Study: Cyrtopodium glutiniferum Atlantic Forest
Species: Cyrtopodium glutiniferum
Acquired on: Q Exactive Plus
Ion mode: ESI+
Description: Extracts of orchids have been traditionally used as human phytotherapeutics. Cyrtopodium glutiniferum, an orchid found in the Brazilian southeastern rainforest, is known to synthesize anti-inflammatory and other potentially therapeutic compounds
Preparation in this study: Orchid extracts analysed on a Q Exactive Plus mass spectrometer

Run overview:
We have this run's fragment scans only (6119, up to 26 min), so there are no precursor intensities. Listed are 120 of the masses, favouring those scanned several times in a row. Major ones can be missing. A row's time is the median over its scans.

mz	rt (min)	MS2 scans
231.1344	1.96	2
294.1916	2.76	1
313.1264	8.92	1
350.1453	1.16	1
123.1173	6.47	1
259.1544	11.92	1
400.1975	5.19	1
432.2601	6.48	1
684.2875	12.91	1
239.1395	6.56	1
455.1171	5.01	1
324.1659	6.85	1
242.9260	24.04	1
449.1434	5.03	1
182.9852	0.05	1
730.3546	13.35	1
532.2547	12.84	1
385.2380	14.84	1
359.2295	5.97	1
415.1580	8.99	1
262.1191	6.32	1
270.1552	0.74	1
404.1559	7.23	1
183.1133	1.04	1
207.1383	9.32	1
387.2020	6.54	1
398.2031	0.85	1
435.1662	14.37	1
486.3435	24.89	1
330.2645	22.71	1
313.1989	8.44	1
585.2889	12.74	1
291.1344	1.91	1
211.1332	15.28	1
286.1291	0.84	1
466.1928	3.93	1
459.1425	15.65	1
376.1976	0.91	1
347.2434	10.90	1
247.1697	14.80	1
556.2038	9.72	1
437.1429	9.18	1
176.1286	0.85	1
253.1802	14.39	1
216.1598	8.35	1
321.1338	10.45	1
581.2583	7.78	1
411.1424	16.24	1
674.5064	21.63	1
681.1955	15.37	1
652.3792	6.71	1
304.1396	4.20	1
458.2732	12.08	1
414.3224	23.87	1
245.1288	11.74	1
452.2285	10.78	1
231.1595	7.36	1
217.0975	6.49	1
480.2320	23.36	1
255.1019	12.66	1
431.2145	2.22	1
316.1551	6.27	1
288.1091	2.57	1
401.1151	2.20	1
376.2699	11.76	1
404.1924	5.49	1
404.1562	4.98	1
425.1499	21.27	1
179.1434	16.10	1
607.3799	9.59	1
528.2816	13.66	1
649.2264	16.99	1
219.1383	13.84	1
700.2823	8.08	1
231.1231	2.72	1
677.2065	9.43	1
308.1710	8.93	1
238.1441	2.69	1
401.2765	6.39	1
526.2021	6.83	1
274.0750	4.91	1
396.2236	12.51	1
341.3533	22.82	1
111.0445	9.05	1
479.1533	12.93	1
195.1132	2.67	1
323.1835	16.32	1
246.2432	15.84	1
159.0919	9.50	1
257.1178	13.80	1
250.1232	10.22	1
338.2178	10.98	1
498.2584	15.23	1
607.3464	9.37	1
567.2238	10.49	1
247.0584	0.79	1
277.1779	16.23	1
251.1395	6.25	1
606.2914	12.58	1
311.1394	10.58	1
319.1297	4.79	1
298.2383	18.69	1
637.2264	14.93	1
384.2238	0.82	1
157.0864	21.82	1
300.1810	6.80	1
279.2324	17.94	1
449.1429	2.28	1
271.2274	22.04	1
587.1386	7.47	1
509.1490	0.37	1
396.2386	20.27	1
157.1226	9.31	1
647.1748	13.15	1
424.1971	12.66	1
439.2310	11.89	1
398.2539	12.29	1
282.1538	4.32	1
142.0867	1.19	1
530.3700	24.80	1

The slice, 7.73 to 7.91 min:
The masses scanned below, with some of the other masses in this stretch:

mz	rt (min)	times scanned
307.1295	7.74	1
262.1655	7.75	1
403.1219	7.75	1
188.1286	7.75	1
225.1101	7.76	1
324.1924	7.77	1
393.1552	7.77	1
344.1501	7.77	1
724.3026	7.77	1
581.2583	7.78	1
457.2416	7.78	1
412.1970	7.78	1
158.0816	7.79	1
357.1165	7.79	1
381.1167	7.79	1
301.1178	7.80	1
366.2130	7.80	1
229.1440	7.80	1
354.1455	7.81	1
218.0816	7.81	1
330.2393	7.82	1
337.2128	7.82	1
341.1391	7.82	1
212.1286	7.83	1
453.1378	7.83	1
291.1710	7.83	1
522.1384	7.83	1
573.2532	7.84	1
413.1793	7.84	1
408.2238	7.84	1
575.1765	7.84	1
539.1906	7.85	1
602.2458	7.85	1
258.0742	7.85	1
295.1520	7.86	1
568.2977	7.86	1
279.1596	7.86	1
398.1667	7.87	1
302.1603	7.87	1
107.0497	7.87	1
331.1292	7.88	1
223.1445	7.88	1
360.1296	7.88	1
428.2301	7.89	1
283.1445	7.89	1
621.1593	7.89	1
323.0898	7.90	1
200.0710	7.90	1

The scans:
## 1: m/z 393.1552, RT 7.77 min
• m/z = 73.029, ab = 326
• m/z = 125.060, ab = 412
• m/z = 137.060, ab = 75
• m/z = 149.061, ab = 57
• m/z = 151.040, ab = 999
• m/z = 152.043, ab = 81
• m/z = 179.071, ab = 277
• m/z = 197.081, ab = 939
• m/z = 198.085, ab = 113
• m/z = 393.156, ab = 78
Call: The ion is C20H25O8+. Class: Organooxygen compounds.
Peak formulas, by exact mass:
393.156 = precursor
197.081 = C10H13O4+
179.071 = C10H11O3+
151.040 = C8H7O3+
149.061 = C9H9O2+
137.060 = C8H9O2+
125.060 = C7H9O2+
73.029 = C3H5O2+

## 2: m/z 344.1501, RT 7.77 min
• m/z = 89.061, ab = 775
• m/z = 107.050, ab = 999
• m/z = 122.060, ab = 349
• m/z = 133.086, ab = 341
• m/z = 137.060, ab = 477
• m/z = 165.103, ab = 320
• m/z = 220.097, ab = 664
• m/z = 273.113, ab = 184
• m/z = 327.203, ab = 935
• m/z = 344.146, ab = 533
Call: Small ions: 165.103 C9H13N2O+, 107.050 C7H7O+, 89.061 C4H9O2+. Commonly read as 89.061 (polyethylene glycol unit), though other structures fit. No confident formula. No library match.

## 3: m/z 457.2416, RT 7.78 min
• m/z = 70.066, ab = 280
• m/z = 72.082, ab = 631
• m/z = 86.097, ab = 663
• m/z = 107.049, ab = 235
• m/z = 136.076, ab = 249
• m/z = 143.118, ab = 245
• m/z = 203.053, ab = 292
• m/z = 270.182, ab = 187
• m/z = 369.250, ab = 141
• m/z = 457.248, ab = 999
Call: Tentative composition C19H33N6O7+. The call may need more than this one scan.
Peak formulas, by exact mass:
457.248 = precursor
270.182 = C13H24N3O3+
143.118 = C7H15N2O+
136.076 = C8H10NO+
107.049 = C7H7O+
86.097 = C5H12N+
72.082 = C4H10N+
70.066 = C4H8N+

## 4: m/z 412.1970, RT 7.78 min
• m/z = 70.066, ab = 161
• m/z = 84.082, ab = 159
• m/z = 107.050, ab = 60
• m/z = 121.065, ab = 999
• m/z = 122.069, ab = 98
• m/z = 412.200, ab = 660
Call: Small ions: 121.065 C8H9O+, 107.050 C7H7O+, 84.082 C5H10N+. Commonly read as 84.082 (lysine or pipecolate immonium), though other structures fit. No confident formula. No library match.

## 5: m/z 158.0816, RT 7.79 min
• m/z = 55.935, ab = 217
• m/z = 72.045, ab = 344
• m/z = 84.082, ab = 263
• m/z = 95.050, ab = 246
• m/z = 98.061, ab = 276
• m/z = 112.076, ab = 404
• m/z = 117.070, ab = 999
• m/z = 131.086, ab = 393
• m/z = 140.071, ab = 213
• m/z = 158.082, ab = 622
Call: C7H12NO3+; most likely C7H11NO3 as [M+H]+. No structure assigned.
Peak formulas, by exact mass:
158.082 = precursor
140.071 = C7H10NO2+ loss of H2O
112.076 = C6H10NO+ loss of CH2O2
98.061 = C5H8NO+ loss of C2H4O2
95.050 = C6H7O+ loss of CH5NO2
84.082 = C5H10N+ loss of C2H2O3
72.045 = C3H6NO+ loss of C4H6O2

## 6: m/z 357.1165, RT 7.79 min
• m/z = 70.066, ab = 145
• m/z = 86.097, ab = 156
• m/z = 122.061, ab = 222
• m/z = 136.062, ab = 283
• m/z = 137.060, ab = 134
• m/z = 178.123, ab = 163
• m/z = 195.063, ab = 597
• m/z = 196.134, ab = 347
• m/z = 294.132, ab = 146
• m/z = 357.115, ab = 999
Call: Neutral losses: C6H10O5 to 195.063. Small ions: 136.062 C5H6N5+, 122.061 C7H8NO+, 86.097 C5H12N+, 70.066 C4H8N+. Commonly read as 136.062 (protonated adenine), 86.097 (leucine or isoleucine immonium), 70.066 (proline immonium), though other structures fit. No confident formula. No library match.

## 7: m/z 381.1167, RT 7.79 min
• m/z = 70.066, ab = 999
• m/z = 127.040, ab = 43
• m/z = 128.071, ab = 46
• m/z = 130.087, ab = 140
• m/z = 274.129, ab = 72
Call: Small ions: 130.087 C6H12NO2+, 70.066 C4H8N+. Commonly read as 70.066 (proline immonium), though other structures fit. No confident formula. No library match.

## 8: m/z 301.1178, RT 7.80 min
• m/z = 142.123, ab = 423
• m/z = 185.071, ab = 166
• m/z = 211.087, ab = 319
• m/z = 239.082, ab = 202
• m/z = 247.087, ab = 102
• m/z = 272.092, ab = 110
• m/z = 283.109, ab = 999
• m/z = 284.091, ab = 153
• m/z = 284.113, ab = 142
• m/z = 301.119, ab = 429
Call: C16H17N2O4+; most likely C16H16N2O4 as [M+H]+. No structure assigned.
Possible structures for C16H16N2O4 [M+H]+ (probability):
3,4,5-trihydroxy-1-(9H-pyrido[3,4-b]indol-1-yl)pentan-1-one, O=C(CC(O)C(O)CO)c1nccc2c1[nH]c1ccccc12 53%
3,4,5-trihydroxy-2-(9H-pyrido[3,4-b]indol-1-yl)pentanal, O=CC(c1nccc2c1[nH]c1ccccc12)C(O)C(O)CO 5%
other 42%
Peak formulas, by exact mass:
301.119 = precursor
283.109 = C16H15N2O3+ loss of H2O
272.092 = C15H14NO4+ loss of CH3N
247.087 = C16H11N2O+ loss of 3 H2O
239.082 = C14H11N2O2+ loss of C2H6O2
211.087 = C13H11N2O+ loss of C3H6O3
185.071 = C11H9N2O+

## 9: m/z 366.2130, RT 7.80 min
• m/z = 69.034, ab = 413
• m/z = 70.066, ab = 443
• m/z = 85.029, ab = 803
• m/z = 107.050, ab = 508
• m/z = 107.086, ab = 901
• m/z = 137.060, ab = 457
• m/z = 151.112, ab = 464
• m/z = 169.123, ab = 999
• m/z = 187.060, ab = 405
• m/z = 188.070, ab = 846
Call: The ion is C16H32NO8+.
Peak formulas, by exact mass:
169.123 = C10H17O2+
151.112 = C10H15O+
137.060 = C8H9O2+
107.086 = C8H11+
107.050 = C7H7O+
85.029 = C4H5O2+
69.034 = C4H5O+

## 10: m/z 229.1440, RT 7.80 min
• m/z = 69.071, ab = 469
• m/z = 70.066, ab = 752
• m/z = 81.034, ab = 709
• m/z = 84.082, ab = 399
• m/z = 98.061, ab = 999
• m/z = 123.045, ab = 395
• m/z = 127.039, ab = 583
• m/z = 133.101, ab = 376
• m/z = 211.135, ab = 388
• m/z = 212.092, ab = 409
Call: Neutral losses: H2O to 211.135. Small ions: 127.039 C6H7O3+, 84.082 C5H10N+, 81.034 C5H5O+, 70.066 C4H8N+, 69.071 C5H9+. Commonly read as 84.082 (lysine or pipecolate immonium), 70.066 (proline immonium), though other structures fit. No confident formula. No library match.

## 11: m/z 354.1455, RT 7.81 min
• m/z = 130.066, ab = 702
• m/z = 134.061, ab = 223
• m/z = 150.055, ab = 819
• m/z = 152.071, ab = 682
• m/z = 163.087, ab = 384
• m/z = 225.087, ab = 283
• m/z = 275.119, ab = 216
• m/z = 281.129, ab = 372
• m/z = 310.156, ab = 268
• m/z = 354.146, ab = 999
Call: C19H20N3O4+; most likely C19H19N3O4 as [M+H]+. No structure assigned.
Possible structures for C19H19N3O4 [M+H]+ (probability):
Cc1ncc(CO)c(C2NC(C(=O)O)Cc3c2[nH]c2ccccc32)c1O 46%
Cc1ncc(CO)c(C=NC(Cc2c[nH]c3ccccc23)C(=O)O)c1O 9%
O=C(O)C1=CC(=CC=NC(Cc2c[nH]c3ccccc23)C(=O)O)CCN1 3%
other 42%
Peak formulas, by exact mass:
354.146 = precursor
310.156 = C18H20N3O2+ loss of CO2
281.129 = C17H17N2O2+ loss of C2H3NO2
275.119 = C18H15N2O+ loss of CH5NO3
225.087 = C10H13N2O4+
163.087 = C9H11N2O+
152.071 = C8H10NO2+
150.055 = C8H8NO2+
134.061 = C8H8NO+
130.066 = C9H8N+

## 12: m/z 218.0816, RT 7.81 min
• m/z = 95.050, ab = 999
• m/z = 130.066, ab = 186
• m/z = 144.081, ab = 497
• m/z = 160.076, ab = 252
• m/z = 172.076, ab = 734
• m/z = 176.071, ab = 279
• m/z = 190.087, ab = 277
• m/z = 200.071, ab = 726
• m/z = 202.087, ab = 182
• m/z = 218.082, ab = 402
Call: The ion is C12H12NO3+.
Peak formulas, by exact mass:
218.082 = precursor
200.071 = C12H10NO2+ loss of H2O
190.087 = C11H12NO2+ loss of CO
176.071 = C10H10NO2+ loss of C2H2O
172.076 = C11H10NO+ loss of CH2O2
160.076 = C10H10NO+ loss of C2H2O2
144.081 = C10H10N+ loss of C2H2O3
130.066 = C9H8N+ loss of C3H4O3
95.050 = C6H7O+

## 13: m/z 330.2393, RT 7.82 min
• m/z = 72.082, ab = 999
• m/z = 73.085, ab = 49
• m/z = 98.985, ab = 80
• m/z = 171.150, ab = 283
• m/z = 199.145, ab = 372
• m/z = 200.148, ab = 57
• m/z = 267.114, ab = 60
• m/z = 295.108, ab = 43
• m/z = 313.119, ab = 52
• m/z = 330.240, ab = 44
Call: C16H32N3O4+; most likely C16H31N3O4 as [M+H]+. No structure assigned.
Possible structures for C16H31N3O4 [M+H]+ (probability):
Val-Val-Leu, CC(C)CC(NC(=O)C(NC(=O)C(N)C(C)C)C(C)C)C(=O)O 9%
Val-Val-Ile, CCC(C)C(NC(=O)C(NC(=O)C(N)C(C)C)C(C)C)C(=O)O 8%
other 83%
Peak formulas, by exact mass:
330.240 = precursor
199.145 = C10H19N2O2+
171.150 = C9H19N2O+
72.082 = C4H10N+

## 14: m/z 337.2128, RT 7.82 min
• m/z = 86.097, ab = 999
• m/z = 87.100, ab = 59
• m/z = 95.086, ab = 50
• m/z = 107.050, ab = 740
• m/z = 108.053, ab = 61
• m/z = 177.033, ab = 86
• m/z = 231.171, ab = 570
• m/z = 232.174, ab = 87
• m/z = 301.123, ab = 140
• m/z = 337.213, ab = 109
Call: C18H29N2O4+; most likely C18H28N2O4 as [M+H]+. No structure assigned. Class: Carboxylic acids and derivatives.
Peak formulas, by exact mass:
337.213 = precursor
231.171 = C11H23N2O3+
107.050 = C7H7O+
95.086 = C7H11+
86.097 = C5H12N+

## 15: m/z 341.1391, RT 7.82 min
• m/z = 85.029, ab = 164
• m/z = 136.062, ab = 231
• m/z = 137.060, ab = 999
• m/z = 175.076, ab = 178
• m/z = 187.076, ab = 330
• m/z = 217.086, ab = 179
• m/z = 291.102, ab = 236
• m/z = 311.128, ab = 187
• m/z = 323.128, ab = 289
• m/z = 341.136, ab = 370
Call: [M+H-H2O]+ of C20H22O6; best candidate, uncertain: pinoresinol, COc1cc(C2OCC3C(c4ccc(O)c(OC)c4)OCC23)ccc1O.
Possible structures for C20H22O6 [M+H-H2O]+ (probability):
pinoresinol, COc1cc(C2OCC3C(c4ccc(O)c(OC)c4)OCC23)ccc1O 68%
COc1cc(C2c3cc(O)c(OC)cc3CC3C(O)OCC23)ccc1O 8%
COc1cc(C2c3cc(O)c(OC)cc3C(O)C3COCC23)ccc1O 7%
other 17%
Peak formulas, by exact mass:
217.086 = C13H13O3+
187.076 = C12H11O2+
175.076 = C11H11O2+
137.060 = C8H9O2+
85.029 = C4H5O2+

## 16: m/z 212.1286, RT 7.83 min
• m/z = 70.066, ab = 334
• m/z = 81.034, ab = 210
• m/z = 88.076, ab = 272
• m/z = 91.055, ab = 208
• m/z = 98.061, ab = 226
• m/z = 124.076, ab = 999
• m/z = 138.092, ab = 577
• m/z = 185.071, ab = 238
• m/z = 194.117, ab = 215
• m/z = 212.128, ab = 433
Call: The ion is C11H18NO3+.
Peak formulas, by exact mass:
212.128 = precursor
138.092 = C8H12NO+ loss of C3H6O2
124.076 = C7H10NO+ loss of C4H8O2
98.061 = C5H8NO+
91.055 = C7H7+
88.076 = C4H10NO+
81.034 = C5H5O+
70.066 = C4H8N+

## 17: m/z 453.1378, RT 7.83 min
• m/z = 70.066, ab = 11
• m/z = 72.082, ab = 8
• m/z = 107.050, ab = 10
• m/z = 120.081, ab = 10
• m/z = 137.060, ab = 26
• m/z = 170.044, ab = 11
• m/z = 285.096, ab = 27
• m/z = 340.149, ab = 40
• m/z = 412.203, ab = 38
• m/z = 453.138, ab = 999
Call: Small ions: 120.081 C8H10N+, 107.050 C7H7O+, 72.082 C4H10N+, 70.066 C4H8N+. Commonly read as 120.081 (phenylalanine immonium), 70.066 (proline immonium), though other structures fit. No confident formula. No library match.

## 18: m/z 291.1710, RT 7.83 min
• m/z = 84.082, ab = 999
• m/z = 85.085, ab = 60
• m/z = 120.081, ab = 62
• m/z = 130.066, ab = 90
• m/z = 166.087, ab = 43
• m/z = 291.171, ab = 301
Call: The ion is C16H23N2O3+.
Peak formulas, by exact mass:
291.171 = precursor
166.087 = C9H12NO2+
130.066 = C9H8N+
120.081 = C8H10N+
84.082 = C5H10N+

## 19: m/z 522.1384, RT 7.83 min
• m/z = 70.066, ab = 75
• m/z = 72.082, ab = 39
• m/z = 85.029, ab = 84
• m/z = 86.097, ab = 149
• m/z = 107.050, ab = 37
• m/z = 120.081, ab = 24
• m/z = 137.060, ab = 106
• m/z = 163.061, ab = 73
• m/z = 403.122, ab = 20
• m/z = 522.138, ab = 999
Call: Ranked ion formulas (unconfirmed): C25H25NNaO10+, score 0.56. The first would be C25H25NO10 as [M+Na]+. Assuming C25H25NNaO10+: peaks explained: 163.061 C6H11O5+, 137.060 C8H9O2+, 120.081 C8H10N+, 107.050 C7H7O+, 86.097 C5H12N+, 85.029 C4H5O2+, 72.082 C4H10N+, 70.066 C4H8N+. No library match.

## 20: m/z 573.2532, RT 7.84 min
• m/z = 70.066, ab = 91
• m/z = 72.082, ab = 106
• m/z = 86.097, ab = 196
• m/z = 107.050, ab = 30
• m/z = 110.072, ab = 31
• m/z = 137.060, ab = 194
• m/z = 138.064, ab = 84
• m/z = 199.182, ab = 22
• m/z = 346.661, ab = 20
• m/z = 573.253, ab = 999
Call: Small ions: 110.072 C5H8N3+, 107.050 C7H7O+, 86.097 C5H12N+, 72.082 C4H10N+, 70.066 C4H8N+. Commonly read as 110.072 (histidine immonium), 86.097 (leucine or isoleucine immonium), 70.066 (proline immonium), though other structures fit. No confident formula. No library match.

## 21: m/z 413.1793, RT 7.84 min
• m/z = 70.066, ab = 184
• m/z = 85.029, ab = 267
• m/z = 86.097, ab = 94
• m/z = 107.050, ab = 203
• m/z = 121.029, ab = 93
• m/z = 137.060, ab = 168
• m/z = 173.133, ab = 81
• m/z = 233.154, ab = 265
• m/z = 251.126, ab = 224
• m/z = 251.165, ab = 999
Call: Small ions: 173.133 C13H17+, 107.050 C7H7O+, 86.097 C5H12N+, 85.029 C4H5O2+, 70.066 C4H8N+. Commonly read as 70.066 (proline immonium), though other structures fit. No confident formula. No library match.

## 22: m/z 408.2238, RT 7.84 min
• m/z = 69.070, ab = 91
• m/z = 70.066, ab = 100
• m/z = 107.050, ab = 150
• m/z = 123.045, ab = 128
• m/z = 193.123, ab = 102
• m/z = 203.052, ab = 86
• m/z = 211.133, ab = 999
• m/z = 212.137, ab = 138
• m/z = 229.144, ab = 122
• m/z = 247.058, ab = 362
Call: C18H34NO9+; most likely C18H30O9 as [M+NH4]+. No structure assigned.
Peak formulas, by exact mass:
229.144 = C12H21O4+
211.133 = C12H19O3+
193.123 = C12H17O2+
123.045 = C7H7O2+
107.050 = C7H7O+
69.070 = C5H9+

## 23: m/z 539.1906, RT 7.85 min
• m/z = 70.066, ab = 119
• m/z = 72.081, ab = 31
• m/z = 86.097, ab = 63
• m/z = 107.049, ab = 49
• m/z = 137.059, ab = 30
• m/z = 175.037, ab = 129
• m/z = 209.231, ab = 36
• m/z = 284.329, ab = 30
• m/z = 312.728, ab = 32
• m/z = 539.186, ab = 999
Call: Small ions: 107.049 C7H7O+, 86.097 C5H12N+, 72.081 C4H10N+, 70.066 C4H8N+. Commonly read as 86.097 (leucine or isoleucine immonium), 70.066 (proline immonium), though other structures fit. No confident formula. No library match.

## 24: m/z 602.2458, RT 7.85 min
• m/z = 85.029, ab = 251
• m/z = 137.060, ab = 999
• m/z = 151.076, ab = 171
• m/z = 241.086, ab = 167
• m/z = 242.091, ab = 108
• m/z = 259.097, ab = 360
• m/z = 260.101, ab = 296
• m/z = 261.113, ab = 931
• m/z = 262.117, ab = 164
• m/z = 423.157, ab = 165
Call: C27H40NO14+; most likely C27H36O14 as [M+NH4]+. No structure assigned.
Peak formulas, by exact mass:
261.113 = C15H17O4+
259.097 = C15H15O4+
241.086 = C15H13O3+
151.076 = C9H11O2+
137.060 = C8H9O2+
85.029 = C4H5O2+

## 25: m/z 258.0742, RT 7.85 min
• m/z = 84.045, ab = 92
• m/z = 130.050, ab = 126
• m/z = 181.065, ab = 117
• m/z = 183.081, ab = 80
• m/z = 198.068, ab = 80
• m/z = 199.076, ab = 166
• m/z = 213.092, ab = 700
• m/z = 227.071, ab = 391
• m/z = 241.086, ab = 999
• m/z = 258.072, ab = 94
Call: Small ions: 130.050 C5H8NO3+, 84.045 C4H6NO+. No confident formula. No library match.

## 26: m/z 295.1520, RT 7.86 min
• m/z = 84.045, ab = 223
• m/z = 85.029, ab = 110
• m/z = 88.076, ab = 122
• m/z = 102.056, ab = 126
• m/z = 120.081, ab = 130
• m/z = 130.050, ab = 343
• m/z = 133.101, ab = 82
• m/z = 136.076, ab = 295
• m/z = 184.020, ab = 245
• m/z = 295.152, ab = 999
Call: Small ions: 136.076 C8H10NO+, 130.050 C5H8NO3+, 120.081 C8H10N+, 102.056 C4H8NO2+, 88.076 C4H10NO+, 85.029 C4H5O2+, 84.045 C4H6NO+. Commonly read as 136.076 (tyrosine immonium), 120.081 (phenylalanine immonium), 84.045 (glutamate or glutamine fragment), though other structures fit. No confident formula. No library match.

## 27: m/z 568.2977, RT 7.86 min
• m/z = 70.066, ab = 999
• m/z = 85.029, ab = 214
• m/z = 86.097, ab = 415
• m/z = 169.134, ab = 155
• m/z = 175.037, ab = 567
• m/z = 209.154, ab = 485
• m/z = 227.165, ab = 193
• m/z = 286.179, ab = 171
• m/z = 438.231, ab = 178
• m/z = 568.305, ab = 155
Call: Tentative composition C25H46NO13+. This scan alone may not settle the call.
Peak formulas, by exact mass:
568.305 = precursor
227.165 = C13H23O3+
209.154 = C13H21O2+
85.029 = C4H5O2+

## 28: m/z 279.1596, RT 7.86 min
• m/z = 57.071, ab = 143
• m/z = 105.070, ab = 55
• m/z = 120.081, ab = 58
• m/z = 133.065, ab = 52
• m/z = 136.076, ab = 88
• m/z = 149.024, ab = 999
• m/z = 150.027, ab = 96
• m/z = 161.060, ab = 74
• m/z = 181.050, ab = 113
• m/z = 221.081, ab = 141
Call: C16H23O4+; most likely C16H22O4 as [M+H]+. No structure assigned. Class: Benzene and substituted derivatives.
Possible structures for C16H22O4 [M+H]+ (probability):
Dibutyl phthalate, CCCCOC(=O)c1ccccc1C(=O)OCCCC 25%
Diisobutyl phthalate, CC(C)COC(=O)c1ccccc1C(=O)OCC(C)C 11%
Octyl hydrogen phthalate, CCCCCCCCOC(=O)c1ccccc1C(=O)O 10%
MEHP, CCCCC(CC)COC(=O)c1ccccc1C(=O)O 5%
Butyl isobutyl phthalate, CCCCOC(=O)c1ccccc1C(=O)OCC(C)C 5%
other 44%
Peak formulas, by exact mass:
221.081 = C12H13O4+ loss of C4H10
181.050 = C9H9O4+ loss of C7H14
161.060 = C10H9O2+
149.024 = C8H5O3+
133.065 = C9H9O+
105.070 = C8H9+
57.071 = C4H9+

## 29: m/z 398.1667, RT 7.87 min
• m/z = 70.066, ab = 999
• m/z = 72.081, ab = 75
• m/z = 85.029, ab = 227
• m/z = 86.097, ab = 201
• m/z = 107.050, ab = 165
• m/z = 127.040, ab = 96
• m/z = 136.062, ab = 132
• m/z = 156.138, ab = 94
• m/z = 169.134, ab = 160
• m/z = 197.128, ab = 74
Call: The ion is C15H28NO11+. This scan alone may not settle the call.
Peak formulas, by exact mass:
156.138 = C9H18NO+
127.040 = C6H7O3+
107.050 = C7H7O+
85.029 = C4H5O2+

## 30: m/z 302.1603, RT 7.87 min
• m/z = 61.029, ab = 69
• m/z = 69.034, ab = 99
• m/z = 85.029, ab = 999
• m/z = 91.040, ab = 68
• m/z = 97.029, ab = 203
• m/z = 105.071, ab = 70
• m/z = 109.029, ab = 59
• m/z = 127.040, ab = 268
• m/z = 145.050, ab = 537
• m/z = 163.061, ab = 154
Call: C14H20O6, seen as [M+NH4]+. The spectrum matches Phenylethyl 2-Glucoside, OCC1OC(OCCc2ccccc2)C(O)C(O)C1O (MSI level 2). A positional isomer or stereoisomer could give the same spectrum.
Peak formulas, by exact mass:
163.061 = C6H11O5+
145.050 = C6H9O4+
127.040 = C6H7O3+
109.029 = C6H5O2+
105.071 = C8H9+
97.029 = C5H5O2+
91.040 = C3H7O3+
85.029 = C4H5O2+
69.034 = C4H5O+
61.029 = C2H5O2+

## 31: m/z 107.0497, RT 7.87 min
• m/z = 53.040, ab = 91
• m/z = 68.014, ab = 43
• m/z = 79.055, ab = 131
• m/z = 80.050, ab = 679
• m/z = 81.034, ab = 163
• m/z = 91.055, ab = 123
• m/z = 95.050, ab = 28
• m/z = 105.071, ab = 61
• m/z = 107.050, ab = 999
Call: The ion is C7H7O+. May be an in-source fragment.

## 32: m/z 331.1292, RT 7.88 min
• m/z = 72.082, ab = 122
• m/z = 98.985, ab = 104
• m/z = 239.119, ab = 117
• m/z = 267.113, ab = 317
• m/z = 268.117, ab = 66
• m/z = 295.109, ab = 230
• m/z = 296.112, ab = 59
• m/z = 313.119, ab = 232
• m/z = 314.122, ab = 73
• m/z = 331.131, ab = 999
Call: Tentative composition C17H19N2O5+. This scan alone may not settle the call.
Peak formulas, by exact mass:
331.131 = precursor
313.119 = C17H17N2O4+ loss of H2O
295.109 = C17H15N2O3+ loss of 2 H2O
267.113 = C16H15N2O2+ loss of CH2O2 + H2O
239.119 = C15H15N2O+ loss of C2H4O4
72.082 = C4H10N+

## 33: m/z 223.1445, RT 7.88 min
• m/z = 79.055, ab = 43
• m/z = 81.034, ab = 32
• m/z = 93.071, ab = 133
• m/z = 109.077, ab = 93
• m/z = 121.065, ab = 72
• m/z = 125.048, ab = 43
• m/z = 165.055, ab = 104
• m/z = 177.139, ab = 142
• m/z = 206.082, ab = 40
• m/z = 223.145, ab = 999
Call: The ion is C12H19N2O2+.
Peak formulas, by exact mass:
223.145 = precursor
177.139 = C11H17N2+ loss of CH2O2
125.048 = C6H7NO2+•
121.065 = C8H9O+
109.077 = C6H9N2+
93.071 = C7H9+
81.034 = C5H5O+
79.055 = C6H7+

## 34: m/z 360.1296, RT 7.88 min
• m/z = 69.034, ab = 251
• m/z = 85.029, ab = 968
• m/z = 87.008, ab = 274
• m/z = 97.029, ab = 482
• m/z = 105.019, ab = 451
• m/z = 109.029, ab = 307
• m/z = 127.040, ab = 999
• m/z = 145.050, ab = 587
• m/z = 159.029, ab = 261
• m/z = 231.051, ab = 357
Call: Likely O=C(O)CC(=O)OCC1OC(Oc2ccccc2)C(O)C(O)C1O or a close isomer (C15H18O9, [M+NH4]+).
Peak formulas, by exact mass:
231.051 = C9H11O7+
159.029 = C6H7O5+
145.050 = C6H9O4+
127.040 = C6H7O3+
109.029 = C6H5O2+
105.019 = C3H5O4+
97.029 = C5H5O2+
87.008 = C3H3O3+
85.029 = C4H5O2+
69.034 = C4H5O+

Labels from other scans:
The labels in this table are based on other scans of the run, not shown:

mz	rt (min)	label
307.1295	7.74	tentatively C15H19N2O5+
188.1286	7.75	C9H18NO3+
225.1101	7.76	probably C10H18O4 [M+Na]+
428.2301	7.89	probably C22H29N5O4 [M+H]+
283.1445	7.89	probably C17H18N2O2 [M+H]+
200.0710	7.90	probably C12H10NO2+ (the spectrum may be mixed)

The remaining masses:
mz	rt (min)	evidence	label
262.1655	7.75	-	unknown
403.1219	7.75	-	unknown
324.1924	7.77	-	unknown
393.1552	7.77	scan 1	C20H25O8+
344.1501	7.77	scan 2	unknown
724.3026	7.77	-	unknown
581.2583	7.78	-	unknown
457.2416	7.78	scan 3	tentatively C19H33N6O7+
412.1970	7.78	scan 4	unknown
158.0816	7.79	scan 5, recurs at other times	probably C7H11NO3 [M+H]+ (perhaps background, or a peak's tail)
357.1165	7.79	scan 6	unknown
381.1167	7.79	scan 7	unknown
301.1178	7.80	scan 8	probably C16H16N2O4 [M+H]+
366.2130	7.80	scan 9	C16H32NO8+
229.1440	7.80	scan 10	unknown
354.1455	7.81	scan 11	probably C19H19N3O4 [M+H]+
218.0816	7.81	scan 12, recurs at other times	C12H12NO3+ (perhaps background, or a peak's tail)
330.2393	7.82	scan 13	probably C16H31N3O4 [M+H]+
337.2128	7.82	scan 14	probably C18H28N2O4 [M+H]+
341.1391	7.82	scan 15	tentatively pinoresinol, C20H22O6 [M+H-H2O]+
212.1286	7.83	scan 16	C11H18NO3+
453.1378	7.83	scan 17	unknown
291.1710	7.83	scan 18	C16H23N2O3+
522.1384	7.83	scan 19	unknown
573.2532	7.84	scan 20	unknown
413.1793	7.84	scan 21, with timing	probably [M+Na]+ of the molecule that gives 408.2238 (C18H30O9)
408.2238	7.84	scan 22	probably C18H30O9 [M+NH4]+
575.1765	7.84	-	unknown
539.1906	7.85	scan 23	unknown
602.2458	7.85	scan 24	probably C27H36O14 [M+NH4]+
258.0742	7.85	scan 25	unknown
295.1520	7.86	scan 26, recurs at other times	unknown (perhaps background, or a peak's tail)
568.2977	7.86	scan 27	tentatively C25H46NO13+
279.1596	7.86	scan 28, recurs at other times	probably C16H22O4 [M+H]+ (perhaps background, or a peak's tail)
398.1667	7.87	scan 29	probably C15H28NO11+
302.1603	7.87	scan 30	putatively Phenylethyl 2-Glucoside or an isomer, C14H20O6 [M+NH4]+
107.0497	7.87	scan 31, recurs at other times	probably C7H7O+ (perhaps background, or a peak's tail)
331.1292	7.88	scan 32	tentatively C17H19N2O5+
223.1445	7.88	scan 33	C12H19N2O2+
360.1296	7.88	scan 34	likely O=C(O)CC(=O)OCC1OC(Oc2ccccc2)C(O)C(O)C1O or an isomer, C15H18O9 [M+NH4]+
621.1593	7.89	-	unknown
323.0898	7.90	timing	probably [M+K]+ of the molecule that gives 302.1603 (putatively Phenylethyl 2-Glucoside or an isomer)

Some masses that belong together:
- At 7.84 min, 2 masses probably come from one molecule, C18H30O9: 408.2238 [M+NH4]+ and 413.1793 [M+Na]+.
- At 7.87 min, 2 masses probably come from one molecule, putatively Phenylethyl 2-Glucoside or an isomer (C14H20O6): 302.1603 [M+NH4]+ and 323.0898 [M+K]+.